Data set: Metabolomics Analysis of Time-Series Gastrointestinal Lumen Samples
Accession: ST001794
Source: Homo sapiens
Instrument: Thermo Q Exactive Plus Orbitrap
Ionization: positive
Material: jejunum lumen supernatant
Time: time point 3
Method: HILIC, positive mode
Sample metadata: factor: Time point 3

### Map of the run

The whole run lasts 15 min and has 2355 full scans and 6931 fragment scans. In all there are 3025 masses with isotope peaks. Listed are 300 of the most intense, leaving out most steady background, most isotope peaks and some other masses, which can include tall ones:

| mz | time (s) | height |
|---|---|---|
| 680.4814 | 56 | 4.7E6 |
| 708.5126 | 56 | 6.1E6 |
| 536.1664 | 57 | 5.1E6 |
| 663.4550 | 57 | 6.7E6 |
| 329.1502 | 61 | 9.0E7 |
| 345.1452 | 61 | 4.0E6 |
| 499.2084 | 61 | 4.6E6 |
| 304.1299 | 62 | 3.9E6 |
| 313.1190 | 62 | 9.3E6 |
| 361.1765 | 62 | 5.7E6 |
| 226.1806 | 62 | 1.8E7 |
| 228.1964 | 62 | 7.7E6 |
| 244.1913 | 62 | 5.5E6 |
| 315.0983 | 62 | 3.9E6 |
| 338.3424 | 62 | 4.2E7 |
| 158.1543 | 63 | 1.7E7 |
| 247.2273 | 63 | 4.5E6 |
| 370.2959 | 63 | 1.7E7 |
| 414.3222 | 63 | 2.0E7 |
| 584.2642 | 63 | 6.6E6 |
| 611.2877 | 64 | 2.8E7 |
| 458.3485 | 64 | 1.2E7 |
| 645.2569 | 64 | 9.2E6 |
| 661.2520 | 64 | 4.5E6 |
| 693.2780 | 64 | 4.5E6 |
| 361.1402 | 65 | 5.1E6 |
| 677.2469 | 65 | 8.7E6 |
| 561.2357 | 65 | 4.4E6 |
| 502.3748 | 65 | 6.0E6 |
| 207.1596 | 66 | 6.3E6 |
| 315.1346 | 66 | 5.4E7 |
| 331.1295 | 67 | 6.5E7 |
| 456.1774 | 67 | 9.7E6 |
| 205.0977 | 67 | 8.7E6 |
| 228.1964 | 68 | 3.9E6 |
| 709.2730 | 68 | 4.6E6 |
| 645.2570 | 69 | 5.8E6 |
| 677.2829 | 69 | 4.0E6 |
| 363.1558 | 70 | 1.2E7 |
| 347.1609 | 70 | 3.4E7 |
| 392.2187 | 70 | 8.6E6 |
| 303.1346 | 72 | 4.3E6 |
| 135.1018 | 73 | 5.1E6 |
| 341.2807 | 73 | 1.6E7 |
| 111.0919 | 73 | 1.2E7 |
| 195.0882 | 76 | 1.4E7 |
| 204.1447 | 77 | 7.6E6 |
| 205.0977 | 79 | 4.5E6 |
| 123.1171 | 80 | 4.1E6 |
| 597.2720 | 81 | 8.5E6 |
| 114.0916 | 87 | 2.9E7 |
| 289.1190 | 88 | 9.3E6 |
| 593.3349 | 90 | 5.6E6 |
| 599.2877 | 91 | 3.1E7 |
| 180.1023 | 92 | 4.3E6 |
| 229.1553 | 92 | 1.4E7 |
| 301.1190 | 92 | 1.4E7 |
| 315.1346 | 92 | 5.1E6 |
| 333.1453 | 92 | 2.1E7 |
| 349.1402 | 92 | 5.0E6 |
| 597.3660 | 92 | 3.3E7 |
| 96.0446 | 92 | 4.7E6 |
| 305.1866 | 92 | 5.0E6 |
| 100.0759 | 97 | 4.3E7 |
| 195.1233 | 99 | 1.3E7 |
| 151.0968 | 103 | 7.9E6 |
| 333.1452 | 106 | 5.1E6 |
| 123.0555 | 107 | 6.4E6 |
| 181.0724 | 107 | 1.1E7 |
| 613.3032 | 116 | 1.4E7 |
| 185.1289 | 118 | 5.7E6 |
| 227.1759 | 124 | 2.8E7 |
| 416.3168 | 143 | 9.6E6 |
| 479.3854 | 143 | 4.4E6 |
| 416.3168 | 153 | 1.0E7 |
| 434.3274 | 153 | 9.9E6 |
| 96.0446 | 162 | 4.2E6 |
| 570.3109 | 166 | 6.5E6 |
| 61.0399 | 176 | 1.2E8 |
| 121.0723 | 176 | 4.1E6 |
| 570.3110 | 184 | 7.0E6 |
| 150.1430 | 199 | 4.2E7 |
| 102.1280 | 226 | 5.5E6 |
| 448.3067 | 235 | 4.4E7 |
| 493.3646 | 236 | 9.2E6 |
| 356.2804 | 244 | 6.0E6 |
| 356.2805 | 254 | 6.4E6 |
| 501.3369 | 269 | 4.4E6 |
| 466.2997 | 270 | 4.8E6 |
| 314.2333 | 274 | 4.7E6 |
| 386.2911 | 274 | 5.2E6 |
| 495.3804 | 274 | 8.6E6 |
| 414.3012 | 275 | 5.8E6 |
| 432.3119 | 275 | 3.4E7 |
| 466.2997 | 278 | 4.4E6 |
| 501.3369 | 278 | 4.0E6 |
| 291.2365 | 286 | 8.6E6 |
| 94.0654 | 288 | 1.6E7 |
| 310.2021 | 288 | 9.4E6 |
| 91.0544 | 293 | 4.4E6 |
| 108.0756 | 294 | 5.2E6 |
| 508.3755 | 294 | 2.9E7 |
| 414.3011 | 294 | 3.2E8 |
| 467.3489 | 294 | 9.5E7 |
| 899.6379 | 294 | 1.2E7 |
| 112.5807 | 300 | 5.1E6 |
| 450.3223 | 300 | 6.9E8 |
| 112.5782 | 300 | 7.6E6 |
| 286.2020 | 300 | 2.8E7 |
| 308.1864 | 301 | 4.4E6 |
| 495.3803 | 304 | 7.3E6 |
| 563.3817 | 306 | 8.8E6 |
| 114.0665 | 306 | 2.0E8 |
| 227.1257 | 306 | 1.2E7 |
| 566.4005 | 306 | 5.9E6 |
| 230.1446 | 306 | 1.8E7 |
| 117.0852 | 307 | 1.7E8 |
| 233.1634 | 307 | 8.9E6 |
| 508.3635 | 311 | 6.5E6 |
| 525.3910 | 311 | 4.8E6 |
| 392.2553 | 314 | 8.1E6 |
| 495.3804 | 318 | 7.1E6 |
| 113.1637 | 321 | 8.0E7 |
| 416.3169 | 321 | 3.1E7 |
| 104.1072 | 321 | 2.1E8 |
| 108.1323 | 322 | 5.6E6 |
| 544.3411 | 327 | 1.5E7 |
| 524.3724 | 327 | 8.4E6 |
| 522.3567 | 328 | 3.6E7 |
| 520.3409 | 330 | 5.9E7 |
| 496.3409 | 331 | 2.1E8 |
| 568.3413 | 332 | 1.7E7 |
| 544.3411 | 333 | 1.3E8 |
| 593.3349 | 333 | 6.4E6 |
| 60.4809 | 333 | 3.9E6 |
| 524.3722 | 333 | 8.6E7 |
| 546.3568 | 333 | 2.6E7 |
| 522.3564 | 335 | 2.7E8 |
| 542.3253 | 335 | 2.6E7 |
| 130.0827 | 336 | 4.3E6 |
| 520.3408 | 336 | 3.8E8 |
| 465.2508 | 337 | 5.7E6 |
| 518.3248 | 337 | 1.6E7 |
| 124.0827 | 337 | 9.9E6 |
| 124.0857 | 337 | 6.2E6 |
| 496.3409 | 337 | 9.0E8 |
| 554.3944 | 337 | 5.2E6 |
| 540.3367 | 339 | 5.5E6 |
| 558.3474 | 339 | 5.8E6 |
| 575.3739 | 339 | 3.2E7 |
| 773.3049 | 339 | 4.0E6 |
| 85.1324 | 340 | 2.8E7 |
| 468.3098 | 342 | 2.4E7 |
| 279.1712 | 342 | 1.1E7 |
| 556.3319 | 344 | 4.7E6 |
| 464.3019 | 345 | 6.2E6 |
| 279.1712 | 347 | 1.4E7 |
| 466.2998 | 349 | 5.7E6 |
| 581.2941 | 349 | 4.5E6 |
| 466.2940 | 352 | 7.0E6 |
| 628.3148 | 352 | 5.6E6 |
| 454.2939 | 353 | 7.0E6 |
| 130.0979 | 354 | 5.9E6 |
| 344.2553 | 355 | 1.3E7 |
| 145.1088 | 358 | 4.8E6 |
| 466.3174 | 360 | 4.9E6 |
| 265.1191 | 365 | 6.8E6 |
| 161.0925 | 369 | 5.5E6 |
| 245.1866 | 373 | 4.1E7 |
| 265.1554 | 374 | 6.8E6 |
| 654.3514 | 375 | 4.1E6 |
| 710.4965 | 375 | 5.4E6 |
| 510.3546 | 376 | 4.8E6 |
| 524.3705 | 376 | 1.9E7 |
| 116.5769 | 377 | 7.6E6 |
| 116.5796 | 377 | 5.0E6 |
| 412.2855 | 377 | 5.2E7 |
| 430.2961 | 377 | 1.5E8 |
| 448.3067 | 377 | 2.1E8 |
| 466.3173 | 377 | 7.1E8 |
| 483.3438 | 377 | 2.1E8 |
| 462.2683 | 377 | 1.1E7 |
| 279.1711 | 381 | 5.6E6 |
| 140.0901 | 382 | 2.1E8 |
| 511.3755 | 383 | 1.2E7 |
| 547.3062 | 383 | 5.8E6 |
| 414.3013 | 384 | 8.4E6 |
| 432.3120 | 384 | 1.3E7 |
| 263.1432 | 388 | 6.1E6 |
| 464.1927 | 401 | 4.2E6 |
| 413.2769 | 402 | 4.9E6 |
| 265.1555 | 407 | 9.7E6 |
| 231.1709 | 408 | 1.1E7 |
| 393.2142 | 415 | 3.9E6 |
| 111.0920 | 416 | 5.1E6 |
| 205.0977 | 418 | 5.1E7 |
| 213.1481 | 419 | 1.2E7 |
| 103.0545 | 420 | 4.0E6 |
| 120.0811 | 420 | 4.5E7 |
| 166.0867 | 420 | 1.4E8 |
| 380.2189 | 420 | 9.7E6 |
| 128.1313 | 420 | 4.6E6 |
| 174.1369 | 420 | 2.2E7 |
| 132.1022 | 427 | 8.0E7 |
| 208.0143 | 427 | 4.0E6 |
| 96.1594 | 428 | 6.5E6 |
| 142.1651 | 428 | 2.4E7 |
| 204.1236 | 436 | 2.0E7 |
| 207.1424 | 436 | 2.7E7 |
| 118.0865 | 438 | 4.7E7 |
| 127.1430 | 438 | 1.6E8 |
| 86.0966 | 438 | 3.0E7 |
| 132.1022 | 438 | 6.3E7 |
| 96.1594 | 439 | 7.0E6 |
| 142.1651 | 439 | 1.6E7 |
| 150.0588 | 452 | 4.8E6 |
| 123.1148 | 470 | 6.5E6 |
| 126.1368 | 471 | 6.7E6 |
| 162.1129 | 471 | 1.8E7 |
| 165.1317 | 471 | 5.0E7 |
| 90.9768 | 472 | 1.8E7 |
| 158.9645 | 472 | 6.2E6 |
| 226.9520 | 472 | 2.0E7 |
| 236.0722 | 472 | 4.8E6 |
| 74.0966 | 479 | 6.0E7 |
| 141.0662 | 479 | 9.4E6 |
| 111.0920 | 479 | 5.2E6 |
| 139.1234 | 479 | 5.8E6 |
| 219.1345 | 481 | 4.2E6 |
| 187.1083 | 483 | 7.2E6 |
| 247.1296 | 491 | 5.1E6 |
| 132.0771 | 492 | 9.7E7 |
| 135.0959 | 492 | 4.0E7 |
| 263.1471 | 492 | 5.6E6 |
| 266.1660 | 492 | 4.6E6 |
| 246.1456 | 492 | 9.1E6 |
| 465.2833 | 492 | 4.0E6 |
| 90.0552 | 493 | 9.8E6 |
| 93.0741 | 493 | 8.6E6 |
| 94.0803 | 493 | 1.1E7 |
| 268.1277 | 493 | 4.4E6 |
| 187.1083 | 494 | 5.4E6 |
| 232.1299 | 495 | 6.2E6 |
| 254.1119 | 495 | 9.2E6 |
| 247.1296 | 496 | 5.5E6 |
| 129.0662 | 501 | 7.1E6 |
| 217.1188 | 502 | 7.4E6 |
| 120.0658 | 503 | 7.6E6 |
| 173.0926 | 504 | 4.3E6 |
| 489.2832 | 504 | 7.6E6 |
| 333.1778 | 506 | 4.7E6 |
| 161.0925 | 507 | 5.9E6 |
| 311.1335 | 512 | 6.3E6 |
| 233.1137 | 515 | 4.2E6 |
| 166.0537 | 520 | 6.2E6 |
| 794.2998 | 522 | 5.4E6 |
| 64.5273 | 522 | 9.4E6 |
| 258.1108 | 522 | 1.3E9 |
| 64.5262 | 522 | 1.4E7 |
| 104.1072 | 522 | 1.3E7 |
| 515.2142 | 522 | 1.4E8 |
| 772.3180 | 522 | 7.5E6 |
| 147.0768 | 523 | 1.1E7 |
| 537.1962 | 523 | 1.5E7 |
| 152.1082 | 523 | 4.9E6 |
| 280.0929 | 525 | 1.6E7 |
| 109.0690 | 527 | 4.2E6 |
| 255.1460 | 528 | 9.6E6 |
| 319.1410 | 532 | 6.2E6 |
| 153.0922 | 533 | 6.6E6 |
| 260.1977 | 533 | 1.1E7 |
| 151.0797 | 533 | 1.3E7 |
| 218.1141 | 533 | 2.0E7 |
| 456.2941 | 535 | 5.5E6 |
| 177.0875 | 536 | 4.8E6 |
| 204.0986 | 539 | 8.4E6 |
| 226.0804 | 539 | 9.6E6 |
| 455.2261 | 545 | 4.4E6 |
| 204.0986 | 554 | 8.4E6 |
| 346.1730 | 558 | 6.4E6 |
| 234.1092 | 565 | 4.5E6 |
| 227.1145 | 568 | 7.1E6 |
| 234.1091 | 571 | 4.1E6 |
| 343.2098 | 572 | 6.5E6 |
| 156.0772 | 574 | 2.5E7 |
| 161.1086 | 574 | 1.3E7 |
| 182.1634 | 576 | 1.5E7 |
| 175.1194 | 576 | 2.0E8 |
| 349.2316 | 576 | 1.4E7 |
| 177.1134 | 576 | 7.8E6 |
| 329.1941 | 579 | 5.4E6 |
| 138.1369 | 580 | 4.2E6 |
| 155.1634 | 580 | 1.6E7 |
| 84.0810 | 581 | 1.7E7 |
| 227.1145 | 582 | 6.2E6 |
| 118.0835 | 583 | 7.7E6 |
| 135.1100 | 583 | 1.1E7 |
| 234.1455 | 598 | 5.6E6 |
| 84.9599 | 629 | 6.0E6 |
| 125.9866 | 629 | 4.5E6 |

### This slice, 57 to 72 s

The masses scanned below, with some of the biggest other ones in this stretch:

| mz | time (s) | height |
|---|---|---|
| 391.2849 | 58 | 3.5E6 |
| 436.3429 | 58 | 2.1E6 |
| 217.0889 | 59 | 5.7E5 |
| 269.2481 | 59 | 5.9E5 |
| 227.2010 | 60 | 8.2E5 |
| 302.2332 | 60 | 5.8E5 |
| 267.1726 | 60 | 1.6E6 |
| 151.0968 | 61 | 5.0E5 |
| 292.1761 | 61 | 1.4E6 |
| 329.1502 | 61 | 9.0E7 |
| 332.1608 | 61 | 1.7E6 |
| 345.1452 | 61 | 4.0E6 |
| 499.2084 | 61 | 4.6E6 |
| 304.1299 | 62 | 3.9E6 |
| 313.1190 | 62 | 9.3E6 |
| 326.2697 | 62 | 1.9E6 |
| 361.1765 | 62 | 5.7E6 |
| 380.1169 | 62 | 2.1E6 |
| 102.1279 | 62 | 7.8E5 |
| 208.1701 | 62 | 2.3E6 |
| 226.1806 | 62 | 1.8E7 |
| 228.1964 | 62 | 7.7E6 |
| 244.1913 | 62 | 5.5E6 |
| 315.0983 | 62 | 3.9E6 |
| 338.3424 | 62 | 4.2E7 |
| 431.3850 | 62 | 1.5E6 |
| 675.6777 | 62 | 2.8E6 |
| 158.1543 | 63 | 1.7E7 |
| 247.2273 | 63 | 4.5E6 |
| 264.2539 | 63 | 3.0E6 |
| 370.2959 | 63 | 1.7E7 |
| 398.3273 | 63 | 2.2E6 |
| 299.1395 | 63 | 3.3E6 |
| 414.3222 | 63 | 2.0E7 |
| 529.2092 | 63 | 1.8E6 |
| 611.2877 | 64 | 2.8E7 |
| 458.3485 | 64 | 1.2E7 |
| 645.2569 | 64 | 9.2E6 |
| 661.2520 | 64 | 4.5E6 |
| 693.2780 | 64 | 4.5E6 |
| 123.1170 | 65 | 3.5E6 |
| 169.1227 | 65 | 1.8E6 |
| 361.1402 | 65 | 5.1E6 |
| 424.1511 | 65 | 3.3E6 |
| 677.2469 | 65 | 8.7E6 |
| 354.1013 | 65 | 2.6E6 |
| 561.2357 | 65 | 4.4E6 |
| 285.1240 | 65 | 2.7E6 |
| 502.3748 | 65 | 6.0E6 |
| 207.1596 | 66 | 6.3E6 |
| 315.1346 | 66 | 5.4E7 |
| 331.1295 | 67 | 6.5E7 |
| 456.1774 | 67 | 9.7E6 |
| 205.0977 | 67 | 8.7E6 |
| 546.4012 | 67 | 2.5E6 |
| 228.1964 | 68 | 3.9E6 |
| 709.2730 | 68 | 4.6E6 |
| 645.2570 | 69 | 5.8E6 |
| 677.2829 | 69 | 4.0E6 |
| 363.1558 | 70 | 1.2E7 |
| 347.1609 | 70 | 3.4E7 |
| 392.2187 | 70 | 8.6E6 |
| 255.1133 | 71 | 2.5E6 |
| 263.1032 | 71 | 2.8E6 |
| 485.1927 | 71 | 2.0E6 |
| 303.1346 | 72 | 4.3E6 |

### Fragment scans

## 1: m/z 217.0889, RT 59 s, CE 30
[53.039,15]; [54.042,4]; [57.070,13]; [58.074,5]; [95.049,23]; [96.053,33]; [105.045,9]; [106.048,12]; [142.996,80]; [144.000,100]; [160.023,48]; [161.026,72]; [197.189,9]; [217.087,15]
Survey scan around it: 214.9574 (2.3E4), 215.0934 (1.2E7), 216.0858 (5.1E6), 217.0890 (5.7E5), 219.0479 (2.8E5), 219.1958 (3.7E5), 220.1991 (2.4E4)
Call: Likely magnesium adduct ion: MgC4H16N3O4Na+. Estimated probability 0.55.

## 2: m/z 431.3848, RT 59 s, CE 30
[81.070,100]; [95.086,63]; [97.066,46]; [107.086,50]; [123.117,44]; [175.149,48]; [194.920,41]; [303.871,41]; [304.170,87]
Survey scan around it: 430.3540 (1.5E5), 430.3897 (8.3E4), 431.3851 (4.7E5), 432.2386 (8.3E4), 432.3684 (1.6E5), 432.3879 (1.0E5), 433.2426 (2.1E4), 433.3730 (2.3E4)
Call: Ion formula probably C24H51N2O4+. This scan alone may not settle the call. Estimated probability 0.78.

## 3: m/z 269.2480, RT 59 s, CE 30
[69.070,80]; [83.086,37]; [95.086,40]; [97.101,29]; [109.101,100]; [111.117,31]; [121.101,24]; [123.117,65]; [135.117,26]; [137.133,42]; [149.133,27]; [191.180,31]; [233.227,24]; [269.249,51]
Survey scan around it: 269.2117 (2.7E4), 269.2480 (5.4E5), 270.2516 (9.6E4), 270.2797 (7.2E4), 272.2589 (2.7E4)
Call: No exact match. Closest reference: FA 16:1 ([M+H]+ 255.2319), shifted by +14.0157 (+CH2). Formula C17H32O2, [M+H]+. Suggests one more CH2 (methylated form or homolog). The scaffold is a hypothesis.

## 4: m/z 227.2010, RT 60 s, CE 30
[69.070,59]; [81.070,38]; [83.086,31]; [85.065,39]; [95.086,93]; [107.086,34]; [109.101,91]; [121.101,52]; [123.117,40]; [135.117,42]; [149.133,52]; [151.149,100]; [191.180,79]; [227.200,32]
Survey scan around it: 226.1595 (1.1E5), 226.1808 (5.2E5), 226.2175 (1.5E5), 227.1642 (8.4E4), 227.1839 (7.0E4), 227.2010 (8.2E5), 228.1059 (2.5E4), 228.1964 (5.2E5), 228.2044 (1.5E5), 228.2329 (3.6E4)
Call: Likely formula C14H26O2 ([M+H]+, ion C14H27O2+). Estimated probability 0.95.

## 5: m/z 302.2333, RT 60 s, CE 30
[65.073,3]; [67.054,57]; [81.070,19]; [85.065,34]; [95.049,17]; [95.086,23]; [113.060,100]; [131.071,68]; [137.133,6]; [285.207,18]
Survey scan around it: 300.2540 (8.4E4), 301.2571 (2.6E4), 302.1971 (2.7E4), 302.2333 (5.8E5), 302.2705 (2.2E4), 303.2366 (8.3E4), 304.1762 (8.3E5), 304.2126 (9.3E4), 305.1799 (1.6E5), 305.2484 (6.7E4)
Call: Ion formula C16H32NO4+; adduct and structure open. Estimated probability 1.00.

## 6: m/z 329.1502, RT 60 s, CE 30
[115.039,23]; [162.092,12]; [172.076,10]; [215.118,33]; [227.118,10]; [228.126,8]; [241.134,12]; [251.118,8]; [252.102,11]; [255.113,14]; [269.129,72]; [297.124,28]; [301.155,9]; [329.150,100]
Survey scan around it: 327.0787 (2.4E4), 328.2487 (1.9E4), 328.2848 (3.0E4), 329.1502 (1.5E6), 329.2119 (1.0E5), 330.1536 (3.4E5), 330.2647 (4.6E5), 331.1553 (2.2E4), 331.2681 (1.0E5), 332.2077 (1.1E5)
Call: Ion formula C18H21N2O4+; adduct and structure open. Estimated probability 0.98.

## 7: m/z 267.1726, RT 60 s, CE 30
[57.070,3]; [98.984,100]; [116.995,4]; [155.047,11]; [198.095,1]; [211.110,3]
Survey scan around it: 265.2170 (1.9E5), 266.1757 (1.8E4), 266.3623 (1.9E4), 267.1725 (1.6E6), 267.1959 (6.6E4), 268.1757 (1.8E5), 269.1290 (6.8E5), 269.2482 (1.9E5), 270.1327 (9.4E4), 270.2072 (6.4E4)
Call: Tributyl phosphate, CCCCOP(=O)(OCCCC)OCCCC; C12H27O4P, [M+H]+. No standard was run. Estimated probability 0.91. Class: Organic phosphoric acids and derivatives.
Candidates for C12H27O4P [M+H]+, with the chance of each:
- Tributyl phosphate, CCCCOP(=O)(OCCCC)OCCCC 0.91
- none of these 0.09

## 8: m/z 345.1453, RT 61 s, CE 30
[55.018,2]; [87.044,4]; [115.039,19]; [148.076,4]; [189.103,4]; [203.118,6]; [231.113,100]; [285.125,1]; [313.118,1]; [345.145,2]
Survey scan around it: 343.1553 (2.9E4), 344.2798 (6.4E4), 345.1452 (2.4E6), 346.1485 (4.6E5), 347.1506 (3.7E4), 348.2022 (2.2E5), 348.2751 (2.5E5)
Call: Ion formula probably C18H21N2O5+. Estimated probability 0.87.

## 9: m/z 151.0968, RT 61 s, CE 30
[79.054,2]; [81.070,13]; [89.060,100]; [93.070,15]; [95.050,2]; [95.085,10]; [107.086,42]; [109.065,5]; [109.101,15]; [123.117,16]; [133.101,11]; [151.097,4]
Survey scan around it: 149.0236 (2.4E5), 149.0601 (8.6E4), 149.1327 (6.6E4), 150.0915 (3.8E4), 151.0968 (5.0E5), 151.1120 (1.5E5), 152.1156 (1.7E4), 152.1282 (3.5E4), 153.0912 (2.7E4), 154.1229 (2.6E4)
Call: Likely Triethylene glycol, OCCOCCOCCO (C6H14O4, [M+H]+).

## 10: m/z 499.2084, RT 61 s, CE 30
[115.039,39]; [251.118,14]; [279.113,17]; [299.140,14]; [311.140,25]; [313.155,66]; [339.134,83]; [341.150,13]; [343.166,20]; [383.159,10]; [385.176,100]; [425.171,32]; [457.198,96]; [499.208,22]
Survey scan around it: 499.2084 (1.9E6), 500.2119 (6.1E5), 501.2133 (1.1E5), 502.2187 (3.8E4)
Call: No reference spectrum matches. Ranked ion formulas (unconfirmed): C26H31N2O8+, score 0.67. The first would be C26H30N2O8 as [M+H]+. Losses from the precursor: C2H2O to 457.198. Fragments with one fitting formula: 115.039 C5H7O3+.

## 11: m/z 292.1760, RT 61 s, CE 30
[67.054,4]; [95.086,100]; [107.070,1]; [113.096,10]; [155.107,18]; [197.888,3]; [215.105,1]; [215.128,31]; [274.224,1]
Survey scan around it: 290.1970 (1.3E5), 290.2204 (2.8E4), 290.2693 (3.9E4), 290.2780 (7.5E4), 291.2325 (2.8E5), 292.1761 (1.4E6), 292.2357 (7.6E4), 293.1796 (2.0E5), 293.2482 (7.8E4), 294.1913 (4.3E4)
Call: Ion formula C13H26NO6+; adduct and structure open. Estimated probability 1.00. Class: Carboxylic acids and derivatives.

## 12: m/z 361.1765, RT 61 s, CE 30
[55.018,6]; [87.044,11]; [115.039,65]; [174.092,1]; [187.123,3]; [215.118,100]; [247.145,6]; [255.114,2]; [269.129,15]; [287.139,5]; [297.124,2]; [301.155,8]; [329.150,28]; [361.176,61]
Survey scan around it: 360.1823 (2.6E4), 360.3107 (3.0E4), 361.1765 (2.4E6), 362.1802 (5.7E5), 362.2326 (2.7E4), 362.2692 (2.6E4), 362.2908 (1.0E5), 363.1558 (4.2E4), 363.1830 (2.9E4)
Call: Ion formula probably C19H25N2O5+. Estimated probability 0.70.

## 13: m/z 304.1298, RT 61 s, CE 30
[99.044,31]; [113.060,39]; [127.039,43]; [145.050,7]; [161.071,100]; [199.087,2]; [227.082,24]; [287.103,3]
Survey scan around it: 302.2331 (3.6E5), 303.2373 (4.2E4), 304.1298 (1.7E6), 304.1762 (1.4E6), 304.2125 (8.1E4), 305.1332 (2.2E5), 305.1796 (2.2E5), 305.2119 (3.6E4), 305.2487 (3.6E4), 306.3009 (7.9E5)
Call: Ion formula probably C15H18N3O4+. Estimated probability 0.81.

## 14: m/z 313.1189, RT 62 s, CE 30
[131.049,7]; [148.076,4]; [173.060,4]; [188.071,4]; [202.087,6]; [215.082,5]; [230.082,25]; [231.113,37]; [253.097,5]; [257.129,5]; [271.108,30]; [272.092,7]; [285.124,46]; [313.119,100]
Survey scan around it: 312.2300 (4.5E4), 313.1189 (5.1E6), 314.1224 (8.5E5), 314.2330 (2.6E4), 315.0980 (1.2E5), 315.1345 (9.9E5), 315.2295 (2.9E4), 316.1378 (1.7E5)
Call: Ion formula probably C17H17N2O4+. Estimated probability 0.70.

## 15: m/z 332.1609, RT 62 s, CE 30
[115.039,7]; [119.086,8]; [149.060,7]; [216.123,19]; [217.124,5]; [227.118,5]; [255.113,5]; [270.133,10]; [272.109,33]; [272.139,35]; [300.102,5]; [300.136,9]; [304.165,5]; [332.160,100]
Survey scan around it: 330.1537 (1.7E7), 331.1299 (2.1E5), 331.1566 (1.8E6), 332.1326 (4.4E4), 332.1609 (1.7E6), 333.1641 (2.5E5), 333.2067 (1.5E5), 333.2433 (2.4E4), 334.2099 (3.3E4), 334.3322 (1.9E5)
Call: Ion formula C17H22N3O4+; adduct and structure open. This ion alone may not settle the call. Estimated probability 0.91.

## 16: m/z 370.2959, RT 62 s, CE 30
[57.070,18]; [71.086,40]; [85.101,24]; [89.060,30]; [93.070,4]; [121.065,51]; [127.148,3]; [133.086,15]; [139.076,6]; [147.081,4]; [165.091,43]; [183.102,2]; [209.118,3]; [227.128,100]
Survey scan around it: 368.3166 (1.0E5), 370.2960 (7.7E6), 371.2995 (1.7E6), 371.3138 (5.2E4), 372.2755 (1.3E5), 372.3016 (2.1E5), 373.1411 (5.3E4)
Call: Likely formula C21H36O4 ([M+NH4]+, ion C21H40NO4+). Estimated probability 0.97. Class: Phenol ethers.
Candidates for C21H36O4 [M+NH4]+, with the chance of each:
- CCCCCCC(C)(C)c1ccc(OCCOCCOCCO)cc1 0.29
- none of these 0.71

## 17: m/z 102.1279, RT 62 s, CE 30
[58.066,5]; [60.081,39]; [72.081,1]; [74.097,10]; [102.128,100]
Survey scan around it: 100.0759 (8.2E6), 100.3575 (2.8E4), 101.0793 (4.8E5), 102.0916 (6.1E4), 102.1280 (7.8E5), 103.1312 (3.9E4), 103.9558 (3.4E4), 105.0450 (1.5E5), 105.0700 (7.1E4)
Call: Ion formula C6H16N+; adduct and structure open. Estimated probability 1.00. Class: Organonitrogen compounds.

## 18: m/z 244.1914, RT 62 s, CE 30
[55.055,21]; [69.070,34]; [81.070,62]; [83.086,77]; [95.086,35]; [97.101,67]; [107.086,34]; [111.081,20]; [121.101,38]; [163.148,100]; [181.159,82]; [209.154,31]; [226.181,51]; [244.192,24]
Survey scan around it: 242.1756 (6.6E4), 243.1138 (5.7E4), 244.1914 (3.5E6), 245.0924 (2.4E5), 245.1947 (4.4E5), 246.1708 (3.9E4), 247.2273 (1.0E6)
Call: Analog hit: Brassylic acid | O=C(O)CCCCCCCCCCCC(=O)O | [M+H]+ | delta -0.9840 | +HN -O. Formula C13H25NO3, [M+H]+. Most simply O replaced by NH (such as acid to amide), position undetermined. Treat the relationship as a lead only.

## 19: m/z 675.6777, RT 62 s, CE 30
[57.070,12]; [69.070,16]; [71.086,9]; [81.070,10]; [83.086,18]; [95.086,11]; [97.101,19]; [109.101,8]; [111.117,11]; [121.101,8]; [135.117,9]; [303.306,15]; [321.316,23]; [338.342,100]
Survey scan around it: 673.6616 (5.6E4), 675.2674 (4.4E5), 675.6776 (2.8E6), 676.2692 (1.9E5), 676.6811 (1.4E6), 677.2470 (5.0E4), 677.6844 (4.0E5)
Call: Ion formula C44H87N2O2+; adduct and structure open. Estimated probability 0.99. Class: Fatty Acyls.

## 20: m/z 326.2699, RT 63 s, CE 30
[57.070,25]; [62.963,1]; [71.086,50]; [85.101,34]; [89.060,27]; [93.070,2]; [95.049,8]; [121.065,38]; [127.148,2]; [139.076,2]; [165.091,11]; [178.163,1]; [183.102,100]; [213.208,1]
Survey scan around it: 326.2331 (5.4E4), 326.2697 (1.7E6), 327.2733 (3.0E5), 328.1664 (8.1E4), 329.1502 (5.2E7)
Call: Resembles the [M+NH4]+ spectrum of MG 18:3 (m/z 370.2952); the precursor differs by -C2H4O. So [M+NH4]+ of C19H32O3. The scaffold is a hypothesis.

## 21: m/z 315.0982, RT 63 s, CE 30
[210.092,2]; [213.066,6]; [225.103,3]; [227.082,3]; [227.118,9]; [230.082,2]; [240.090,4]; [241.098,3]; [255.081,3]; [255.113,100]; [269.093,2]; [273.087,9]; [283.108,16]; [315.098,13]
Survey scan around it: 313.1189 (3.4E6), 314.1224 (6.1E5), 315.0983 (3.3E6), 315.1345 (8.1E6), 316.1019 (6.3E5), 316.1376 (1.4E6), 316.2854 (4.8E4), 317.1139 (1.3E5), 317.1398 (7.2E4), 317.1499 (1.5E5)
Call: Ion formula probably C16H15N2O5+. Estimated probability 0.58. The spectrum may be mixed.

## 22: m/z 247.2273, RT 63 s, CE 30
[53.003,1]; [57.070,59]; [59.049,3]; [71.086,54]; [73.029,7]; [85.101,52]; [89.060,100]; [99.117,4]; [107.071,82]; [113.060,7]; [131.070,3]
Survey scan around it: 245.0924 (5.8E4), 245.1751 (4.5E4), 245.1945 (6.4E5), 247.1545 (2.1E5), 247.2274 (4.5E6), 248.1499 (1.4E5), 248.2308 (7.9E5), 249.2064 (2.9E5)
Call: Ion formula C14H31O3+; adduct and structure open. Estimated probability 1.00. Class: Organooxygen compounds.

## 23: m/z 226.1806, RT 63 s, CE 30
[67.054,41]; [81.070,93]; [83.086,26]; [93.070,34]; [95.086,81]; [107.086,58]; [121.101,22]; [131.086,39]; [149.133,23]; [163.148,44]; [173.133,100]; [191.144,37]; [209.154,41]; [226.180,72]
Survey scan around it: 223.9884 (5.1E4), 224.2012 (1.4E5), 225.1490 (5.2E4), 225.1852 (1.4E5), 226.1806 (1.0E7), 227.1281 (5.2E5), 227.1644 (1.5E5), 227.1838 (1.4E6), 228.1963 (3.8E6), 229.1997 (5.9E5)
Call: Elutes with scan 18, and together they fit one molecule, C13H25NO3, as [M+H]+ there and [M+H-H2O]+ here. So this ion is probably C13H24NO2+.

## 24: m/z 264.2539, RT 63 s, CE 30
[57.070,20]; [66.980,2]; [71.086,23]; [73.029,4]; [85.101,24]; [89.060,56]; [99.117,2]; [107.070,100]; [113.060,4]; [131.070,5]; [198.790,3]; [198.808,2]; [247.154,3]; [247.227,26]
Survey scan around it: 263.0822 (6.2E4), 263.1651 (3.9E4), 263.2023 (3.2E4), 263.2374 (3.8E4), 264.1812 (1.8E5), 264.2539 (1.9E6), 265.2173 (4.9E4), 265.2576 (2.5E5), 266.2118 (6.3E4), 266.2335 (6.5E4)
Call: Likely formula C14H30O3 ([M+NH4]+, ion C14H34NO3+). Estimated probability 0.95.
Candidates for C14H30O3 [M+NH4]+, with the chance of each:
- 2-(2-decoxyethoxy)ethanol, CCCCCCCCCCOCCOCCO 0.24
- 2-[2-(8-methylnonoxy)ethoxy]ethanol, CC(C)CCCCCCCOCCOCCO 0.08
- 2-[2-(7-methylnonoxy)ethoxy]ethanol, CCC(C)CCCCCCOCCOCCO 0.04
- none of these 0.64

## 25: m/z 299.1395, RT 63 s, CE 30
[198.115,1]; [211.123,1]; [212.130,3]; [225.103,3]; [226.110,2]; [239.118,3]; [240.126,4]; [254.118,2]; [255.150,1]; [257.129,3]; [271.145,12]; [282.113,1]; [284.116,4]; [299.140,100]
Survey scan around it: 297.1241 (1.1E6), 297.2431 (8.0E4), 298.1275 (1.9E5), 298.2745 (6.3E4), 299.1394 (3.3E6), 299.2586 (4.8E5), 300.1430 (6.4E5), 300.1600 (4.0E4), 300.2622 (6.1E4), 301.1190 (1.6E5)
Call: Ion formula probably C17H19N2O3+. May be an in-source fragment. Estimated probability 0.89.

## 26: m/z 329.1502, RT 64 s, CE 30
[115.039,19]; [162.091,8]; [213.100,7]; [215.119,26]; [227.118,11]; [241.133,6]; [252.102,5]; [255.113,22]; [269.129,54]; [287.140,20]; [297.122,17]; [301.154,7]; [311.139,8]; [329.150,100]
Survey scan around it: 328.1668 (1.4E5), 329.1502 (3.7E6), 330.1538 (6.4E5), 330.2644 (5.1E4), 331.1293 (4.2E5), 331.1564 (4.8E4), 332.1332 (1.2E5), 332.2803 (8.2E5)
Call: Ion formula C18H21N2O4+; adduct and structure open. Estimated probability 0.98.

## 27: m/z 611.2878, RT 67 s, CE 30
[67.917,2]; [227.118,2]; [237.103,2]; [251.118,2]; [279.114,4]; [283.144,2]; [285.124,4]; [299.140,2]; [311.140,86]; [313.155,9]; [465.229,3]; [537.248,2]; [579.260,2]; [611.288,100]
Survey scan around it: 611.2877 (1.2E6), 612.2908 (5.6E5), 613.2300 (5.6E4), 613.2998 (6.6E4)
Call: Likely formula C35H38N4O6 ([M+H]+, ion C35H39N4O6+). Estimated probability 0.92. Class: Tetrapyrroles and derivatives.

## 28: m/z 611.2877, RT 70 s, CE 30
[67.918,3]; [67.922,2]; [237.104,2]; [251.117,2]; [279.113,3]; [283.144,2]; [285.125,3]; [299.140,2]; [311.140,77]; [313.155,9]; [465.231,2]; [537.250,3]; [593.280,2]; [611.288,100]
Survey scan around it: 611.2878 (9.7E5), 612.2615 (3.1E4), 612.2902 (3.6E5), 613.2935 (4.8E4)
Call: Likely formula C35H38N4O6 ([M+H]+, ion C35H39N4O6+). Estimated probability 0.97. Class: Tetrapyrroles and derivatives.

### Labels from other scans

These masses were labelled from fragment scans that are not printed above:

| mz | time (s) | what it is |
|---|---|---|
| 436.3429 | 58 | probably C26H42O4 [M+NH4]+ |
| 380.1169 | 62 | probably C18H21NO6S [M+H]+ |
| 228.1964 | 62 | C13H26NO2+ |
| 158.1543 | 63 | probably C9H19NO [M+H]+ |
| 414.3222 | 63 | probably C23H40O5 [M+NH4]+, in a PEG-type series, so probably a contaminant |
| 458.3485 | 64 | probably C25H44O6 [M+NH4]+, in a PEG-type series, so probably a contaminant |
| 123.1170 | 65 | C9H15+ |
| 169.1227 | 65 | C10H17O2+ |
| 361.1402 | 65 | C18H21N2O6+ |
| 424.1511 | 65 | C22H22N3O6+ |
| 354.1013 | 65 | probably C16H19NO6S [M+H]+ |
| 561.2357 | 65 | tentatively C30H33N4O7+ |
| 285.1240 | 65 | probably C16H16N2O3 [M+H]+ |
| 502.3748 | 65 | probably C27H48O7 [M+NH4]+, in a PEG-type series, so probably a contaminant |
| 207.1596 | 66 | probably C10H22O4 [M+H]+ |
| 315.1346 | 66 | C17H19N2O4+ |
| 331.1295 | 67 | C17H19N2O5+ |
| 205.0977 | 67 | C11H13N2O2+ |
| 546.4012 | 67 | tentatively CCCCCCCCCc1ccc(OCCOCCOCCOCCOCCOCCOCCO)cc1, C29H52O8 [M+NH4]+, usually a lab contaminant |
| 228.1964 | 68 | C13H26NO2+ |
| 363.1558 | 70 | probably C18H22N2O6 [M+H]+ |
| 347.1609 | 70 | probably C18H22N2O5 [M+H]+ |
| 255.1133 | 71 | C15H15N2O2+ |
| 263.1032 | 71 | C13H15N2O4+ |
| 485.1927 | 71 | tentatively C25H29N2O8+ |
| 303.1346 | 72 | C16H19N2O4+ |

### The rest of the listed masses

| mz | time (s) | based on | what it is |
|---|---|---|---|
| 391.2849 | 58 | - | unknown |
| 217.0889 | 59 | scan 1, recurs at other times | probably a magnesium adduct ion (perhaps background, or a peak's tail) |
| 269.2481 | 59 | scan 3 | probably C17H32O2 [M+H]+ |
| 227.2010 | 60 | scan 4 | probably C14H26O2 [M+H]+ |
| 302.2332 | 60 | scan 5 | C16H32NO4+ |
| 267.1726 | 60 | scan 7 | Tributyl phosphate, C12H27O4P [M+H]+, usually a lab contaminant |
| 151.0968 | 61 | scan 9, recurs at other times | likely Triethylene glycol, C6H14O4 [M+H]+, usually a lab contaminant (perhaps background, or a peak's tail) |
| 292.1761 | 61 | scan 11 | C13H26NO6+ |
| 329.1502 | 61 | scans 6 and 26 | C18H21N2O4+ |
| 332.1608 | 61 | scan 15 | probably C17H22N3O4+ |
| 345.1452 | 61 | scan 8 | tentatively C18H21N2O5+ |
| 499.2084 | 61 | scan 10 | unknown |
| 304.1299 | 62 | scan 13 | tentatively C15H18N3O4+ |
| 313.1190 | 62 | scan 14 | tentatively C17H17N2O4+ |
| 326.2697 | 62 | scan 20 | probably C19H32O3 [M+NH4]+, in a PEG-type series, so probably a contaminant |
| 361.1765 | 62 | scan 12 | tentatively C19H25N2O5+ |
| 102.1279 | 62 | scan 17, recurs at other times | C6H16N+ (perhaps background, or a peak's tail) |
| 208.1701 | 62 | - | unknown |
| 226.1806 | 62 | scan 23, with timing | probably [M+H-H2O]+ of the molecule that gives 244.1913 (C13H25NO3) |
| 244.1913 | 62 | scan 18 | probably C13H25NO3 [M+H]+ |
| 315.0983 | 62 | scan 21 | tentatively C16H15N2O5+ (the spectrum may be mixed) |
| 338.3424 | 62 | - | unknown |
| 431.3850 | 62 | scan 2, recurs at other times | tentatively C24H51N2O4+ (perhaps background, or a peak's tail) |
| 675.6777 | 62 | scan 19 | C44H87N2O2+ |
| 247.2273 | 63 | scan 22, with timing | probably [M+H]+ of the molecule that gives 264.2539 (C14H30O3) |
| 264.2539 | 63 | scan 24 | probably C14H30O3 [M+NH4]+ |
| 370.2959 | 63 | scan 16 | probably C21H36O4 [M+NH4]+, in a PEG-type series, so probably a contaminant |
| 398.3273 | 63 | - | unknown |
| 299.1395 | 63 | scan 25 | tentatively C17H19N2O3+ |
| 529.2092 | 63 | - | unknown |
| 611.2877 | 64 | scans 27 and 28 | probably C35H38N4O6 [M+H]+ |
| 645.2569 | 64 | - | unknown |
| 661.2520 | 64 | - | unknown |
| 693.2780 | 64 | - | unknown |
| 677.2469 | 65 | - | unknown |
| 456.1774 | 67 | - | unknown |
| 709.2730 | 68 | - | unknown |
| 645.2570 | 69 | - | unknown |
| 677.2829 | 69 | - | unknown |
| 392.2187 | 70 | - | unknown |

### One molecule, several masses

- At 62 s, 2 masses probably come from one molecule, C13H25NO3: 244.1913 [M+H]+ and 226.1806 [M+H-H2O]+.
- At 63 s, 2 masses probably come from one molecule, C14H30O3: 264.2539 [M+NH4]+ and 247.2273 [M+H]+.